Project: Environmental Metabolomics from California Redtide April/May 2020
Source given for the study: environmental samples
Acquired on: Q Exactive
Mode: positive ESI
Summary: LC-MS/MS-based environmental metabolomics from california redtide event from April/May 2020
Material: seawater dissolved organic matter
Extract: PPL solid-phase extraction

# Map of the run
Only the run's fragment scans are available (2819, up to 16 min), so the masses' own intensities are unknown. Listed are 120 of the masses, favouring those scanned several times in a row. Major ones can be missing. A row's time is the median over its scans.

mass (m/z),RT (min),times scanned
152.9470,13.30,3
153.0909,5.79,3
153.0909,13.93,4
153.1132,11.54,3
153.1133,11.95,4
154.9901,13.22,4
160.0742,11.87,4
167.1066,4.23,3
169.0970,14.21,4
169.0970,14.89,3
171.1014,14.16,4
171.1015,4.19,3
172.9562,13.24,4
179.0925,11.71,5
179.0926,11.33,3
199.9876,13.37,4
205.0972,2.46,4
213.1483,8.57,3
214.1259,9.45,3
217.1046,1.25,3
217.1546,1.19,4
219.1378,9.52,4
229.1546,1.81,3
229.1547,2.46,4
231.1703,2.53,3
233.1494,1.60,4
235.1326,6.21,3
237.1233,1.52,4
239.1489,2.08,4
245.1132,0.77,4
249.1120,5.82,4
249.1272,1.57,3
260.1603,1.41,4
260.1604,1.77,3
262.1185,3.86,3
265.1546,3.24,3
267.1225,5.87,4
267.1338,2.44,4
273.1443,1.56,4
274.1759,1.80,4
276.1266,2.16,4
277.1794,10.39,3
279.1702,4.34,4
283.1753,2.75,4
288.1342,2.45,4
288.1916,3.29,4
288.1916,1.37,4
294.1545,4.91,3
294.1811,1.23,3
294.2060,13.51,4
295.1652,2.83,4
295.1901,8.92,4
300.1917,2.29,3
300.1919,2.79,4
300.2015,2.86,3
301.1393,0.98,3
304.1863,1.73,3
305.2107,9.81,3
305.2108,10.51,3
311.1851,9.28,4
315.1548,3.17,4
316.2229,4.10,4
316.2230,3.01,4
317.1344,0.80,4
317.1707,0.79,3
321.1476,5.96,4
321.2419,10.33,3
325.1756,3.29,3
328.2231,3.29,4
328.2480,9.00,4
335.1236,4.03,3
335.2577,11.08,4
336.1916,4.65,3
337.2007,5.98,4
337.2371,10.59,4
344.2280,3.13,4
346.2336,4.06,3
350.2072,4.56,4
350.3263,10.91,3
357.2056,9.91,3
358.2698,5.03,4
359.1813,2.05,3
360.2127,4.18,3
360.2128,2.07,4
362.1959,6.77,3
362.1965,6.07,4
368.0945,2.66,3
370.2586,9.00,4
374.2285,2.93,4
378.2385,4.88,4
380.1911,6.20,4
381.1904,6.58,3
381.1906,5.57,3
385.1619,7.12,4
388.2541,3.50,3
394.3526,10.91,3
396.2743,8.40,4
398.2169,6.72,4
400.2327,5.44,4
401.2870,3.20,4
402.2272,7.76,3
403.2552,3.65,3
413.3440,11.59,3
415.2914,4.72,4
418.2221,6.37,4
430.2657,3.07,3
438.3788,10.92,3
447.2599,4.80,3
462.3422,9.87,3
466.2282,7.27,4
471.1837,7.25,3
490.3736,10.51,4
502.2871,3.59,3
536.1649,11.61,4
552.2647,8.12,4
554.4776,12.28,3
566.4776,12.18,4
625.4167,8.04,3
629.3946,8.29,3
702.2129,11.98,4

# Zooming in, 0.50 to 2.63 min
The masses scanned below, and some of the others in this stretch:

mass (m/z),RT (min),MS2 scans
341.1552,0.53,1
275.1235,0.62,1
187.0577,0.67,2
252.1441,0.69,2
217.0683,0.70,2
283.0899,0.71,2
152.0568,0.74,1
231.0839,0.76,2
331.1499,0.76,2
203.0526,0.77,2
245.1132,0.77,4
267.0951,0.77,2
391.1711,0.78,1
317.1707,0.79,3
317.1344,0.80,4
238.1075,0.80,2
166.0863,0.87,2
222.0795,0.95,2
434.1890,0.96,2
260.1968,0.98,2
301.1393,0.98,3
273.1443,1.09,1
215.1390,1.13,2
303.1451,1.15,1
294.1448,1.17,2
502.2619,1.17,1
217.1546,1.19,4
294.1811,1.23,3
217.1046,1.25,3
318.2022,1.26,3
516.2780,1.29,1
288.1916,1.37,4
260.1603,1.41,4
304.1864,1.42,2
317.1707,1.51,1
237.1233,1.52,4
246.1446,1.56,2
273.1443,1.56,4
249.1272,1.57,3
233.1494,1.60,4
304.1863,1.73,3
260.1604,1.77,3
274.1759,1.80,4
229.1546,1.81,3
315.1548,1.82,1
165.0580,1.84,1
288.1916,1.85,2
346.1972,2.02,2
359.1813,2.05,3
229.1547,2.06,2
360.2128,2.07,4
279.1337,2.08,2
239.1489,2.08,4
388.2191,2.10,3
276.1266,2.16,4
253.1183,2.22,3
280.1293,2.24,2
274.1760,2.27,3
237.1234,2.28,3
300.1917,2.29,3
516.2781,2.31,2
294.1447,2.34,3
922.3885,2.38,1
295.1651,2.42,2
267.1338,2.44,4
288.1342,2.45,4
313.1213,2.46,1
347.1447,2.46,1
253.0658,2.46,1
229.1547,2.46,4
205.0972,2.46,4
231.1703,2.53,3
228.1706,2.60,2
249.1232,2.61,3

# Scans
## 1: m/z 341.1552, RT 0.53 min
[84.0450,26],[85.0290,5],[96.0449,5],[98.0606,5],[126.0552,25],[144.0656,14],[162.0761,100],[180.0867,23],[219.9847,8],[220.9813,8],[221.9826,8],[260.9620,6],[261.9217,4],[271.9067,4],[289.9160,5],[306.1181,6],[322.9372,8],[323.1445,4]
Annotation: C12H25N2O9+; most likely C12H24N2O9 as [M+H]+. No structure assigned. (p = 0.98).
Peak formulas, by exact mass:
- 306.1181 C12H20NO8+ (H2O + NH3 lost)
- 180.0867 C6H14NO5+
- 162.0761 C6H12NO4+
- 144.0656 C6H10NO3+
- 126.0552 C6H8NO2+
- 98.0606 C5H8NO+
- 96.0449 C5H6NO+
- 85.0290 C4H5O2+
- 84.0450 C4H6NO+

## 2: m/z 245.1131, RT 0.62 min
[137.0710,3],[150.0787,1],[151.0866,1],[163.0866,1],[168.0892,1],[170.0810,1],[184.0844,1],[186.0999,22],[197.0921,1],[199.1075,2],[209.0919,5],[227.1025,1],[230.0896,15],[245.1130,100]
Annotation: Composition C10H17N2O5+; not identified further. (p = 1.00).
Peak formulas, by exact mass:
- 245.1130 C10H17N2O5+ precursor
- 230.0896 C9H14N2O5+•
- 227.1025 C10H15N2O4+ (H2O lost)
- 209.0919 C10H13N2O3+ (2 H2O lost)
- 199.1075 C9H15N2O3+ (CH2O2 lost)
- 197.0921 C9H13N2O3+ (CH4O2 lost)
- 151.0866 C8H11N2O+ (C2H6O4 lost)
- 137.0710 C7H9N2O+

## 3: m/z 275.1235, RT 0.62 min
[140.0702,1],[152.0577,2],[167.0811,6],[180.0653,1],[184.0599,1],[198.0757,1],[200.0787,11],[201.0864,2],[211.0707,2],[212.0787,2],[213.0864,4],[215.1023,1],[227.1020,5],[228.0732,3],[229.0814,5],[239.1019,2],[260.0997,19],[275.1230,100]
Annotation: C11H19N2O6+; most likely C11H18N2O6 as [M+H]+. No structure assigned. (p = 0.99).
Peak formulas, by exact mass:
- 275.1230 C11H19N2O6+ precursor
- 260.0997 C10H16N2O6+•
- 239.1019 C11H15N2O4+ (2 H2O lost)
- 229.0814 C9H13N2O5+ (C2H6O lost)
- 227.1020 C10H15N2O4+ (CH4O2 lost)
- 215.1023 C9H15N2O4+ (C2H4O2 lost)
- 213.0864 C9H13N2O4+ (C2H6O2 lost)
- 212.0787 C9H12N2O4+•
- 211.0707 C9H11N2O4+
- 201.0864 C8H13N2O4+ (C3H6O2 lost)
- 200.0787 C8H12N2O4+•
- 198.0757 C9H12NO4+ (C2H7NO2 lost)
- 184.0599 C8H10NO4+ (C3H9NO2 lost)
- 180.0653 C9H10NO3+
- 167.0811 C8H11N2O2+
- 152.0577 C7H8N2O2+•
- 140.0702 C7H10NO2+

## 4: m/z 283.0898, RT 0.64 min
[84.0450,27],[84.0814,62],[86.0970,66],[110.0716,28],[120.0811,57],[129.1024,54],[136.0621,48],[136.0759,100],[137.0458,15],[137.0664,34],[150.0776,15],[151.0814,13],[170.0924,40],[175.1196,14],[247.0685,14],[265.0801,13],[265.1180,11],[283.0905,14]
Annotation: C10H16N2NaO6+; most likely C10H16N2O6 as [M+Na]+. No structure assigned. (p = 0.92). Likely class: Carboxylic acids and derivatives. Another ion of the same compound would help confirm this.
Peak formulas, by exact mass:
- 283.0905 C10H16N2NaO6+ precursor
- 265.0801 C10H14N2NaO5+ (H2O lost)
- 136.0759 C8H10NO+
- 129.1024 C6H13N2O+
- 120.0811 C8H10N+
- 86.0970 C5H12N+
- 84.0814 C5H10N+
- 84.0450 C4H6NO+

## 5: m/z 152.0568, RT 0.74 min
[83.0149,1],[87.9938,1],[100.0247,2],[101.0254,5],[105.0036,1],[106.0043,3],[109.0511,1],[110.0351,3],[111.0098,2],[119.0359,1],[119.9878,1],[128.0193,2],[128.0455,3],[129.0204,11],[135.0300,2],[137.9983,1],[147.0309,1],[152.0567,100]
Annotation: Composition C5H6N5O+; not identified further.

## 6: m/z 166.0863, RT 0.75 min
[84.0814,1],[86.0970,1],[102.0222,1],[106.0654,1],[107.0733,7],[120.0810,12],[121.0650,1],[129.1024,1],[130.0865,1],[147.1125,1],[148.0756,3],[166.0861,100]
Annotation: C9H12NO2+; most likely C9H11NO2 as [M+H]+. No structure assigned. (p = 0.95).
Peak formulas, by exact mass:
- 166.0861 C9H12NO2+ precursor
- 148.0756 C9H10NO+ (H2O lost)
- 121.0650 C8H9O+ (CH3NO lost)
- 120.0810 C8H10N+ (CH2O2 lost)
- 107.0733 C7H9N+•
- 106.0654 C7H8N+ (C2H4O2 lost)
- 84.0814 C5H10N+ (C4H2O2 lost)
Possible structures for C9H11NO2 [M+H]+ (probability):
- 3-(4-Aminophenyl)propionic acid, Nc1ccc(CCC(=O)O)cc1 0.30
- 3-(3H-azepin-7-yl)propanoic acid, O=C(O)CCC1=CC=CCC=N1 0.07
- 3-(6-methyl-3-pyridinyl)propanoic acid, Cc1ccc(CCC(=O)O)cn1 0.06
- something else 0.57

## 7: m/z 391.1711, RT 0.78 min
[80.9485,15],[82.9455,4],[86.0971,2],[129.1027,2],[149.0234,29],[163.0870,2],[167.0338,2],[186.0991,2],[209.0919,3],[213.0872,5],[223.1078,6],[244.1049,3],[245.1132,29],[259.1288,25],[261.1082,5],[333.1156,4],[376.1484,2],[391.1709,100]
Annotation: C16H27N2O9+; most likely C16H26N2O9 as [M+H]+. No structure assigned. (p = 0.96).
Peak formulas, by exact mass:
- 391.1709 C16H27N2O9+ precursor
- 261.1082 C10H17N2O6+
- 259.1288 C11H19N2O5+
- 245.1132 C10H17N2O5+
- 244.1049 C10H16N2O5+•
- 223.1078 C11H15N2O3+
- 213.0872 C9H13N2O4+
- 209.0919 C10H13N2O3+
- 167.0338 C8H7O4+
- 163.0870 C9H11N2O+
- 149.0234 C8H5O3+
- 129.1027 C6H13N2O+
- 86.0971 C5H12N+

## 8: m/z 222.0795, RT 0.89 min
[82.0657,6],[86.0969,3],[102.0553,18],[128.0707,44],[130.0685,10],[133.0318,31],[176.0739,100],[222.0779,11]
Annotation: C8H16NO4S+; most likely C8H15NO4S as [M+H]+. No structure assigned. (p = 0.98). Likely class: Carboxylic acids and derivatives.
Peak formulas, by exact mass:
- 222.0779 C8H16NO4S+ precursor
- 176.0739 C7H14NO2S+ (CH2O2 lost)
- 133.0318 C5H9O2S+ (C3H7NO2 lost)
- 130.0685 C6H12NS+ (C2H4O4 lost)
- 128.0707 C6H10NO2+ (C2H6O2S lost)
- 102.0553 C4H8NO2+
- 82.0657 C5H8N+
Possible structures for C8H15NO4S [M+H]+ (probability):
- 2-(1-carboxyethylamino)-4-methylsulfanylbutanoic acid, CSCCC(NC(C)C(=O)O)C(=O)O 0.49
- something else 0.51

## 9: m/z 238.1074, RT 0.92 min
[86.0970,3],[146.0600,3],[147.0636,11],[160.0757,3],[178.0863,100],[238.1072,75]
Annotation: C12H16NO4+; most likely C12H15NO4 as [M+H]+. No structure assigned. (p = 0.89).
Peak formulas, by exact mass:
- 238.1072 C12H16NO4+ precursor
- 178.0863 C10H12NO2+ (C2H4O2 lost)

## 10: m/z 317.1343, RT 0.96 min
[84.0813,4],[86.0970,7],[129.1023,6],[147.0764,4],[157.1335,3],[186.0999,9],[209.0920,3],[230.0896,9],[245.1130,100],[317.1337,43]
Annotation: C13H21N2O7+; most likely C13H20N2O7 as [M+H]+. No structure assigned. (p = 0.96).
Peak formulas, by exact mass:
- 317.1337 C13H21N2O7+ precursor
- 245.1130 C10H17N2O5+ (C3H4O2 lost)
- 129.1023 C6H13N2O+
- 86.0970 C5H12N+

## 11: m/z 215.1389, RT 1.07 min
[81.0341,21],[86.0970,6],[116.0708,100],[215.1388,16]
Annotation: Composition C10H19N2O3+; not identified further. May be an in-source fragment. (p = 1.00).
Peak formulas, by exact mass:
- 215.1388 C10H19N2O3+ precursor
- 116.0708 C5H10NO2+ (C5H9NO lost)
- 86.0970 C5H12N+
- 81.0341 C5H5O+

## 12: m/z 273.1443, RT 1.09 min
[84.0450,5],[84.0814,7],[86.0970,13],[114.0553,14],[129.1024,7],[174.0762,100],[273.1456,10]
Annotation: C12H21N2O5+; most likely C12H20N2O5 as [M+H]+. No structure assigned. (p = 0.77).
Peak formulas, by exact mass:
- 273.1456 C12H21N2O5+ precursor
- 174.0762 C7H12NO4+ (C5H9NO lost)
- 129.1024 C6H13N2O+
- 114.0553 C5H8NO2+
- 86.0970 C5H12N+
- 84.0814 C5H10N+
- 84.0450 C4H6NO+

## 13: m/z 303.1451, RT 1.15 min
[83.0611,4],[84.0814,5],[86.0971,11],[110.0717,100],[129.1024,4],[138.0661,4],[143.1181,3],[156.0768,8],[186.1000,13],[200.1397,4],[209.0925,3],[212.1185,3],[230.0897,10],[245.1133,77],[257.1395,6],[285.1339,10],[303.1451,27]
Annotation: C15H19N4O3+; most likely C15H18N4O3 as [M+H]+. No structure assigned. (p = 0.99).
Peak formulas, by exact mass:
- 303.1451 C15H19N4O3+ precursor
- 285.1339 C15H17N4O2+ (H2O lost)
- 257.1395 C14H17N4O+ (CH2O2 lost)
- 156.0768 C6H10N3O2+
- 138.0661 C6H8N3O+
- 129.1024 C6H13N2O+
- 110.0717 C5H8N3+
- 86.0971 C5H12N+
- 84.0814 C5H10N+
Possible structures for C15H18N4O3 [M+H]+ (probability):
- Histidinyl-Phenylalanine, NC(Cc1cnc[nH]1)C(=O)NC(Cc1ccccc1)C(=O)O 0.34
- Phe-his, NC(Cc1ccccc1)C(=O)NC(Cc1cnc[nH]1)C(=O)O 0.04
- something else 0.62

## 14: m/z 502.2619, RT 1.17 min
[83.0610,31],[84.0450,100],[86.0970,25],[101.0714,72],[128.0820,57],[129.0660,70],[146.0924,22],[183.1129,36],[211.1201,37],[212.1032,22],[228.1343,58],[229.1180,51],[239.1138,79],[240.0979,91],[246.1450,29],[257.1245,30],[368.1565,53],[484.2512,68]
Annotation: C20H36N7O8+; most likely C20H35N7O8 as [M+H]+. No structure assigned. (p = 0.92).
Peak formulas, by exact mass:
- 484.2512 C20H34N7O7+ (H2O lost)
- 368.1565 C15H22N5O6+
- 257.1245 C10H17N4O4+
- 246.1450 C10H20N3O4+
- 240.0979 C10H14N3O4+
- 239.1138 C10H15N4O3+
- 229.1180 C10H17N2O4+
- 228.1343 C10H18N3O3+
- 212.1032 C9H14N3O3+
- 211.1201 C11H17NO3+•
- 183.1129 C9H15N2O2+
- 146.0924 C5H12N3O2+
- 129.0660 C5H9N2O2+
- 128.0820 C5H10N3O+
- 101.0714 C4H9N2O+
- 86.0970 C5H12N+
- 84.0450 C4H6NO+
- 83.0610 C4H7N2+
Possible structures for C20H35N7O8 [M+H]+ (probability):
- CC(C)C(NC(=O)C(CCC(N)=O)NC(=O)C(CCC(N)=O)NC(=O)C(N)CCC(N)=O)C(=O)O (in silico) 0.17
- something else 0.83

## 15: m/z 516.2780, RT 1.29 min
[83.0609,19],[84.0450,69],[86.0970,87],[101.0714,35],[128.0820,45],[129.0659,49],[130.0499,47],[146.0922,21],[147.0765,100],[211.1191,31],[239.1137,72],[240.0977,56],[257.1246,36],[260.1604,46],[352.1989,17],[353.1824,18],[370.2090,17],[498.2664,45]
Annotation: C21H38N7O8+; most likely C21H37N7O8 as [M+H]+. No structure assigned. (p = 0.91).
Peak formulas, by exact mass:
- 498.2664 C21H36N7O7+ (H2O lost)
- 370.2090 C16H28N5O5+
- 353.1824 C16H25N4O5+
- 352.1989 C16H26N5O4+
- 260.1604 C11H22N3O4+
- 257.1246 C10H17N4O4+
- 240.0977 C10H14N3O4+
- 239.1137 C10H15N4O3+
- 211.1191 C9H15N4O2+
- 147.0765 C5H11N2O3+
- 146.0922 C5H12N3O2+
- 130.0499 C5H8NO3+
- 129.0659 C5H9N2O2+
- 128.0820 C5H10N3O+
- 101.0714 C4H9N2O+
- 86.0970 C5H12N+
- 84.0450 C4H6NO+
- 83.0609 C4H7N2+

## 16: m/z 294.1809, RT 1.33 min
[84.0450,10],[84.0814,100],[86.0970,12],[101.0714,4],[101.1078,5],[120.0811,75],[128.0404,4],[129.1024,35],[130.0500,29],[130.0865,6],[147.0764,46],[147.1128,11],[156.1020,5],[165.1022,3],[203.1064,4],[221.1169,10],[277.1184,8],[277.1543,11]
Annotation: C15H24N3O3+; most likely C15H23N3O3 as [M+H]+. No structure assigned. (p = 0.93).
Peak formulas, by exact mass:
- 277.1543 C15H21N2O3+ (NH3 lost)
- 221.1169 C13H17O3+ (C2H7N3 lost)
- 156.1020 C8H14NO2+
- 147.1128 C6H15N2O2+
- 147.0764 C5H11N2O3+
- 130.0865 C6H12NO2+
- 130.0500 C5H8NO3+
- 129.1024 C6H13N2O+
- 120.0811 C8H10N+
- 101.1078 C5H13N2+
- 86.0970 C5H12N+
- 84.0814 C5H10N+
- 84.0450 C4H6NO+
Possible structures for C15H23N3O3 [M+H]+ (probability):
- phenylalanyllysine, NCCCCC(NC(=O)C(N)Cc1ccccc1)C(=O)O 0.39
- Lysylphenylalanine, NCCCCC(N)C(=O)NC(Cc1ccccc1)C(=O)O 0.25
- NC(CCCCNC(=O)C(N)Cc1ccccc1)C(=O)O 0.03
- something else 0.33

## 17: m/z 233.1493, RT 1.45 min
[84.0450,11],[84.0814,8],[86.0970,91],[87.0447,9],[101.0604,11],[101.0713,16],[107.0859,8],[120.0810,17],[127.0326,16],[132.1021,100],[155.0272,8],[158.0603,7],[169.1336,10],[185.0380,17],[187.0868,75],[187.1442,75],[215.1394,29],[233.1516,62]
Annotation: Mass differences fit H2O to 215.1394, CH2O2 to 187.1442. Small ions: 169.1336 C9H17N2O+, 132.1021 C6H14NO2+, 101.0713 C4H9N2O+, 87.0447 C4H7O2+, 86.0970 C5H12N+. Possible markers: 86.0970 (leucine or isoleucine immonium).

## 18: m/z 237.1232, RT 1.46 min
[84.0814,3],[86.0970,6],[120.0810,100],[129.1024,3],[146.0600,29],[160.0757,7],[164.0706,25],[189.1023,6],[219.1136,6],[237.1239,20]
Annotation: C12H17N2O3+; most likely C12H16N2O3 as [M+H]+. No structure assigned. A better scan would help confirm this. (p = 0.78).
Peak formulas, by exact mass:
- 237.1239 C12H17N2O3+ precursor
- 219.1136 C12H15N2O2+ (H2O lost)
- 189.1023 C11H13N2O+ (CH4O2 lost)
- 164.0706 C9H10NO2+ (C3H7NO lost)
- 160.0757 C10H10NO+ (C2H7NO2 lost)
- 146.0600 C9H8NO+ (C3H9NO2 lost)
- 120.0810 C8H10N+
- 86.0970 C5H12N+

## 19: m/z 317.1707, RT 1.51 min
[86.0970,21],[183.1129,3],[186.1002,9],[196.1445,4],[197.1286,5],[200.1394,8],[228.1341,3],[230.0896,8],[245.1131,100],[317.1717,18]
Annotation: Ion formula probably C14H25N2O6+. A better scan would help confirm this. (p = 0.69).
Peak formulas, by exact mass:
- 317.1717 C14H25N2O6+ precursor
- 245.1131 C10H17N2O5+ (C4H8O lost)
- 197.1286 C10H17N2O2+
- 86.0970 C5H12N+

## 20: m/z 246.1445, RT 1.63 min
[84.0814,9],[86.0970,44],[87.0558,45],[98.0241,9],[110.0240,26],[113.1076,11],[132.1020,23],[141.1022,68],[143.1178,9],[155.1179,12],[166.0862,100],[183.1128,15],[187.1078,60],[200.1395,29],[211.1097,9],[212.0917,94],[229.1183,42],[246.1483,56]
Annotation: Level 3: C10H19N3O4 | [M+H]+ | Asparaginyl-Isoleucine or isomer | CCC(C)C(NC(=O)C(N)CC(N)=O)C(=O)O.
Peak formulas, by exact mass:
- 229.1183 C10H17N2O4+ (NH3 lost)
- 200.1395 C9H18N3O2+ (CH2O2 lost)
- 187.1078 C8H15N2O3+ (C2H5NO lost)
- 183.1128 C9H15N2O2+ (CH5NO2 lost)
- 166.0862 C9H12NO2+
- 155.1179 C8H15N2O+ (C2H5NO3 lost)
- 143.1178 C7H15N2O+
- 141.1022 C7H13N2O+
- 132.1020 C6H14NO2+
- 113.1076 C6H13N2+
- 110.0240 C5H4NO2+
- 87.0558 C3H7N2O+
- 86.0970 C5H12N+

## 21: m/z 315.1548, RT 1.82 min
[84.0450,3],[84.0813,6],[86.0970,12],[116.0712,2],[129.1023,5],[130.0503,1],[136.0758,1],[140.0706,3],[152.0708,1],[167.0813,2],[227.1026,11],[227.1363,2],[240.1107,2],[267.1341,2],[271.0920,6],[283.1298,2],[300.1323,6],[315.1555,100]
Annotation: Formula only (level 4): C14H22N2O6, [M+H]+.
Peak formulas, by exact mass:
- 315.1555 C14H23N2O6+ precursor
- 300.1323 C13H20N2O6+•
- 283.1298 C13H19N2O5+ (CH4O lost)
- 271.0920 C11H15N2O6+ (C3H8 lost)
- 267.1341 C13H19N2O4+ (CH4O2 lost)
- 240.1107 C11H16N2O4+•
- 227.1026 C10H15N2O4+ (C4H8O2 lost)
- 167.0813 C8H11N2O2+
- 152.0708 C8H10NO2+
- 140.0706 C7H10NO2+
- 136.0758 C8H10NO+
- 130.0503 C5H8NO3+
- 129.1023 C6H13N2O+
- 116.0712 C5H10NO2+
- 86.0970 C5H12N+
- 84.0813 C5H10N+
- 84.0450 C4H6NO+

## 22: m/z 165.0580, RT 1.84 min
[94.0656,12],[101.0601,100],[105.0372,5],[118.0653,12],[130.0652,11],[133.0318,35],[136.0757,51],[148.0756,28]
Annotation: Ion formula probably C6H13O3S+. (p = 0.66).
Peak formulas, by exact mass:
- 133.0318 C5H9O2S+ (CH4O lost)
- 105.0372 C4H9OS+ (C2H4O2 lost)
- 101.0601 C5H9O2+ (CH4OS lost)
Possible structures for C6H12O3S [M+H]+ (probability):
- methyl 4-methylsulfinylbutanoate, COC(=O)CCCS(C)=O 0.16
- something else 0.84

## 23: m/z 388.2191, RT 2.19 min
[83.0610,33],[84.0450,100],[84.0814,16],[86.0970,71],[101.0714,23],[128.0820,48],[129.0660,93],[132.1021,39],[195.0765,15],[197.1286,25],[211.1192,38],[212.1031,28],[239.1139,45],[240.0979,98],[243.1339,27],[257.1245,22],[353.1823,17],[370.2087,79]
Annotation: C16H30N5O6+; most likely C16H29N5O6 as [M+H]+. No structure assigned. (p = 1.00).
Peak formulas, by exact mass:
- 370.2087 C16H28N5O5+ (H2O lost)
- 353.1823 C16H25N4O5+ (H2O + NH3 lost)
- 257.1245 C10H17N4O4+
- 243.1339 C11H19N2O4+
- 240.0979 C10H14N3O4+
- 239.1139 C10H15N4O3+
- 212.1031 C9H14N3O3+
- 211.1192 C9H15N4O2+
- 197.1286 C10H17N2O2+
- 195.0765 C9H11N2O3+
- 132.1021 C6H14NO2+
- 129.0660 C5H9N2O2+
- 128.0820 C5H10N3O+
- 101.0714 C4H9N2O+
- 86.0970 C5H12N+
- 84.0814 C5H10N+
- 84.0450 C4H6NO+
- 83.0610 C4H7N2+
Possible structures for C16H29N5O6 [M+H]+ (probability):
- Gln-Gln-Leu, CC(C)CC(NC(=O)C(CCC(N)=O)NC(=O)C(N)CCC(N)=O)C(=O)O 0.28
- Gln-Gln-Ile, CCC(C)C(NC(=O)C(CCC(N)=O)NC(=O)C(N)CCC(N)=O)C(=O)O 0.15
- something else 0.57

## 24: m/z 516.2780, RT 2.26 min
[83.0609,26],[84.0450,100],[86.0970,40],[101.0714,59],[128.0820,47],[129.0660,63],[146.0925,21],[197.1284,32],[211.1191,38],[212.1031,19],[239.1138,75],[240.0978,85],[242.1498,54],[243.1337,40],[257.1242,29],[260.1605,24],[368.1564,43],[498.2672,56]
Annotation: C21H38N7O8+; most likely C21H37N7O8 as [M+H]+. No structure assigned. (p = 0.98).
Peak formulas, by exact mass:
- 498.2672 C21H36N7O7+ (H2O lost)
- 368.1564 C15H22N5O6+
- 260.1605 C11H22N3O4+
- 243.1337 C11H19N2O4+
- 242.1498 C11H20N3O3+
- 240.0978 C10H14N3O4+
- 239.1138 C10H15N4O3+
- 212.1031 C9H14N3O3+
- 211.1191 C9H15N4O2+
- 197.1284 C10H17N2O2+
- 146.0925 C5H12N3O2+
- 129.0660 C5H9N2O2+
- 128.0820 C5H10N3O+
- 101.0714 C4H9N2O+
- 86.0970 C5H12N+
- 84.0450 C4H6NO+
- 83.0609 C4H7N2+
Possible structures for C21H37N7O8 [M+H]+ (probability):
- CC(C)CC(NC(=O)C(CCC(N)=O)NC(=O)C(CCC(N)=O)NC(=O)C(N)CCC(N)=O)C(=O)O (in silico) 0.07
- CCC(C)C(NC(=O)C(CCC(N)=O)NC(=O)C(CCC(N)=O)NC(=O)C(N)CCC(N)=O)C(=O)O (in silico) 0.05
- something else 0.88

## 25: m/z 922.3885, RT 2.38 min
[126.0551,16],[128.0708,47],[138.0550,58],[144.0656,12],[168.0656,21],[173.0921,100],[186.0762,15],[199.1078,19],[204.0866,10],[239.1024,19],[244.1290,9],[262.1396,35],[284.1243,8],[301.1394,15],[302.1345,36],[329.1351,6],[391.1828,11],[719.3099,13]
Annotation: C37H59N7O20, [M+H]+: (NAG)(anNAM)-AemA or an isomer (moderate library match). CC(=O)NC1C(OC2C3COC(O3)C(NC(C)=O)C2OC(C)C(=O)NC(C)C(=O)NC(CCC(=O)NC(CCCC(N)C(=O)O)C(=O)NC(C)C(=O)O)C(=O)O)OC(CO)C(O)C1O.
Peak formulas, by exact mass:
- 719.3099 C29H47N6O15+
- 391.1828 C15H27N4O8+
- 302.1345 C12H20N3O6+
- 301.1394 C13H21N2O6+
- 284.1243 C12H18N3O5+
- 262.1396 C10H20N3O5+
- 244.1290 C10H18N3O4+
- 239.1024 C11H15N2O4+
- 204.0866 C8H14NO5+
- 199.1078 C9H15N2O3+
- 186.0762 C8H12NO4+
- 173.0921 C7H13N2O3+
- 168.0656 C8H10NO3+
- 144.0656 C6H10NO3+
- 138.0550 C7H8NO2+
- 128.0708 C6H10NO2+
- 126.0551 C6H8NO2+

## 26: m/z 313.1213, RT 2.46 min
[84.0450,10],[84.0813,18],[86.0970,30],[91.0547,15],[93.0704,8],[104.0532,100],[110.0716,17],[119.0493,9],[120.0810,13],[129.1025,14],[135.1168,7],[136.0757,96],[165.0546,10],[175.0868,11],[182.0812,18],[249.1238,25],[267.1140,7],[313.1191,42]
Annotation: [M+H]+ of C14H20N2O4S; a weak lead is Tyr-Met, CSCCC(NC(=O)C(N)Cc1ccc(O)cc1)C(=O)O or something close to it. (p = 0.58).
Peak formulas, by exact mass:
- 313.1191 C14H21N2O4S+ precursor
- 249.1238 C13H17N2O3+ (CH4OS lost)
- 182.0812 C9H12NO3+
- 175.0868 C10H11N2O+
- 165.0546 C9H9O3+
- 136.0757 C8H10NO+
- 135.1168 C10H15+
- 129.1025 C6H13N2O+
- 120.0810 C8H10N+
- 119.0493 C8H7O+
- 104.0532 C4H10NS+
- 93.0704 C7H9+
- 91.0547 C7H7+
- 86.0970 C5H12N+
- 84.0813 C5H10N+
- 84.0450 C4H6NO+

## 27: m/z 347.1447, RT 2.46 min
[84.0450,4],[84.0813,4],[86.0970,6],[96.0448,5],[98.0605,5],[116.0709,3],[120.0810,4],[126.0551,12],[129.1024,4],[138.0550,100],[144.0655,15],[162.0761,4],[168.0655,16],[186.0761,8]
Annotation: Tentatively (NAM)-A, CC(=O)NC1C(O)OC(CO)C(O)C1OC(C)C(=O)NC(C)C(=O)O (C14H24N2O9, [M+H-H2O]+). (p = 0.51).
Peak formulas, by exact mass:
- 186.0761 C8H12NO4+
- 168.0655 C8H10NO3+
- 144.0655 C6H10NO3+
- 138.0550 C7H8NO2+
- 126.0551 C6H8NO2+
- 98.0605 C5H8NO+
- 96.0448 C5H6NO+
- 86.0970 C5H12N+
- 84.0450 C4H6NO+
Possible structures for C14H24N2O9 [M+H-H2O]+ (probability):
- (NAM)-A, CC(=O)NC1C(O)OC(CO)C(O)C1OC(C)C(=O)NC(C)C(=O)O 0.51
- something else 0.49

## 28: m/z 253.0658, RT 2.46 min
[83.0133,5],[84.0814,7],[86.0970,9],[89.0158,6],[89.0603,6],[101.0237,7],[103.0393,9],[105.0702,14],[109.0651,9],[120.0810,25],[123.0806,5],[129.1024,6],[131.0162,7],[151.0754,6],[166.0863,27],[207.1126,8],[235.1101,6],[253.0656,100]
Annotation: Small ions: 123.0806 C8H11O+, 120.0810 C8H10N+, 109.0651 C7H9O+, 105.0702 C8H9+, 101.0237 C4H5O3+, 83.0133 C4H3O2+. Possible markers: 120.0810 (phenylalanine immonium).

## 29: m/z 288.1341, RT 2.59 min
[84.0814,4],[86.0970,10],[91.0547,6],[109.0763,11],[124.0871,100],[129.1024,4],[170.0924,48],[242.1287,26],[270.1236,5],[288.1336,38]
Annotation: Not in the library, but it fragments like a known compound (O=C(Cc1ccccc1)NC(Cc1cnc[nH]1)C(=O)O) offset by +14.0157 = +CH2. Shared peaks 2, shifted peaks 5. That gives C15H17N3O3 ([M+H]+). Reads as one more CH2 (methylated form or homolog).
Peak formulas, by exact mass:
- 288.1336 C15H18N3O3+ precursor
- 270.1236 C15H16N3O2+ (H2O lost)
- 242.1287 C14H16N3O+ (CH2O2 lost)
- 170.0924 C7H12N3O2+
- 124.0871 C6H10N3+
- 109.0763 C6H9N2+
- 91.0547 C7H7+

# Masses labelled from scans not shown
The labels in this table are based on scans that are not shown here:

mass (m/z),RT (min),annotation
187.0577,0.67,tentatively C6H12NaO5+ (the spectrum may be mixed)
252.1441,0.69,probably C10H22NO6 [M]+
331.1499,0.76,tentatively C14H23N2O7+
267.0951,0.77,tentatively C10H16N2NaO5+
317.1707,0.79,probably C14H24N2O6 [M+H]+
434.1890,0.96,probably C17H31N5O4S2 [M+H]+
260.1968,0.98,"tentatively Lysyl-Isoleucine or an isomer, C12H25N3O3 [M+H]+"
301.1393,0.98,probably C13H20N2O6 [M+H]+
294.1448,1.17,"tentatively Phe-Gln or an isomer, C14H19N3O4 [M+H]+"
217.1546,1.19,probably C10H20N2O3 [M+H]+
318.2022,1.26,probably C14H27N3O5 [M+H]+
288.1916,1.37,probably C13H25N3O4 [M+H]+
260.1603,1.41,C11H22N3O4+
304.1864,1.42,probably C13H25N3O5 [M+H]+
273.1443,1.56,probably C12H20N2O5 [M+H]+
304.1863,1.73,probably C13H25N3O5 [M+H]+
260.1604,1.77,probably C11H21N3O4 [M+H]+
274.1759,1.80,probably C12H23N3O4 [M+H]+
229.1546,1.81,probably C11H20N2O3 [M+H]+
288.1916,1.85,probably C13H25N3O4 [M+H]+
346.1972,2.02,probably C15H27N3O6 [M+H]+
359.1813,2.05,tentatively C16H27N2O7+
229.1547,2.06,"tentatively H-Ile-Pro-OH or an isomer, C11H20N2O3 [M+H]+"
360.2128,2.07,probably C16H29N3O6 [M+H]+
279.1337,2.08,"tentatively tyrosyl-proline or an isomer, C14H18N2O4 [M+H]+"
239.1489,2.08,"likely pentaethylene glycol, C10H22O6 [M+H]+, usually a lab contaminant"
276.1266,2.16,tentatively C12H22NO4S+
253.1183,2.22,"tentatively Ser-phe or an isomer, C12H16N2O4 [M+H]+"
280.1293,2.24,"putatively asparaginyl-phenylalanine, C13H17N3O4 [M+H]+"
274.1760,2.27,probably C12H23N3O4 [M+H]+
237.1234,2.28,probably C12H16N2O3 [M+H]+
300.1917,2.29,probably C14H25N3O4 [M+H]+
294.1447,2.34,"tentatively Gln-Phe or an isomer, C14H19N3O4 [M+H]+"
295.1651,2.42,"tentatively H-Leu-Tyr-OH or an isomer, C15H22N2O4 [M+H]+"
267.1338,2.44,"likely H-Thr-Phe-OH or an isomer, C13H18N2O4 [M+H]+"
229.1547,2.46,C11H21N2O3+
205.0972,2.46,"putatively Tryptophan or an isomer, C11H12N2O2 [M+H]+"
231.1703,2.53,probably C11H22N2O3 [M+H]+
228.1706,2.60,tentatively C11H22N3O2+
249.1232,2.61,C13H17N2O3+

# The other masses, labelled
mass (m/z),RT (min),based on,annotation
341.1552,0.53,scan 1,probably C12H24N2O9 [M+H]+
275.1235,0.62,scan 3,probably C11H18N2O6 [M+H]+
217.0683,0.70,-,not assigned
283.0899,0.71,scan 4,probably C10H16N2O6 [M+Na]+
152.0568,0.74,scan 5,probably C5H6N5O+
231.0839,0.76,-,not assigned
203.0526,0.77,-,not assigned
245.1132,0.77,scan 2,C10H17N2O5+
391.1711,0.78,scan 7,probably C16H26N2O9 [M+H]+
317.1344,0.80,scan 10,probably C13H20N2O7 [M+H]+
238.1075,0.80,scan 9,probably C12H15NO4 [M+H]+
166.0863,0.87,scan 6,probably C9H11NO2 [M+H]+
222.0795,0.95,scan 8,probably C8H15NO4S [M+H]+
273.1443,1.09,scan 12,probably C12H20N2O5 [M+H]+
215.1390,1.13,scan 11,C10H19N2O3+
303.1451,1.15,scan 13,probably C15H18N4O3 [M+H]+
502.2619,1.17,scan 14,probably C20H35N7O8 [M+H]+
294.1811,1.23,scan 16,probably C15H23N3O3 [M+H]+
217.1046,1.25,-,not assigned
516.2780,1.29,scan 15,probably C21H37N7O8 [M+H]+
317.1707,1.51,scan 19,tentatively C14H25N2O6+
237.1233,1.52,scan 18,probably C12H16N2O3 [M+H]+
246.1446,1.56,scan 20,"tentatively Asparaginyl-Isoleucine or an isomer, C10H19N3O4 [M+H]+"
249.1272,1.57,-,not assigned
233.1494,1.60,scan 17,not assigned
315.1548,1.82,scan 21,probably C14H22N2O6 [M+H]+
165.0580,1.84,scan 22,tentatively C6H13O3S+
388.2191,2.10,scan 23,probably C16H29N5O6 [M+H]+
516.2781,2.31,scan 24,probably C21H37N7O8 [M+H]+
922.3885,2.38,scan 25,"tentatively (NAG)(anNAM)-AemA or an isomer, C37H59N7O20 [M+H]+"
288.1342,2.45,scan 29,probably C15H17N3O3 [M+H]+
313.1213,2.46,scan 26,"tentatively Tyr-Met or an isomer, C14H20N2O4S [M+H]+"
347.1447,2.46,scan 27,"tentatively (NAM)-A, C14H24N2O9 [M+H-H2O]+"
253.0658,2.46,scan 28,not assigned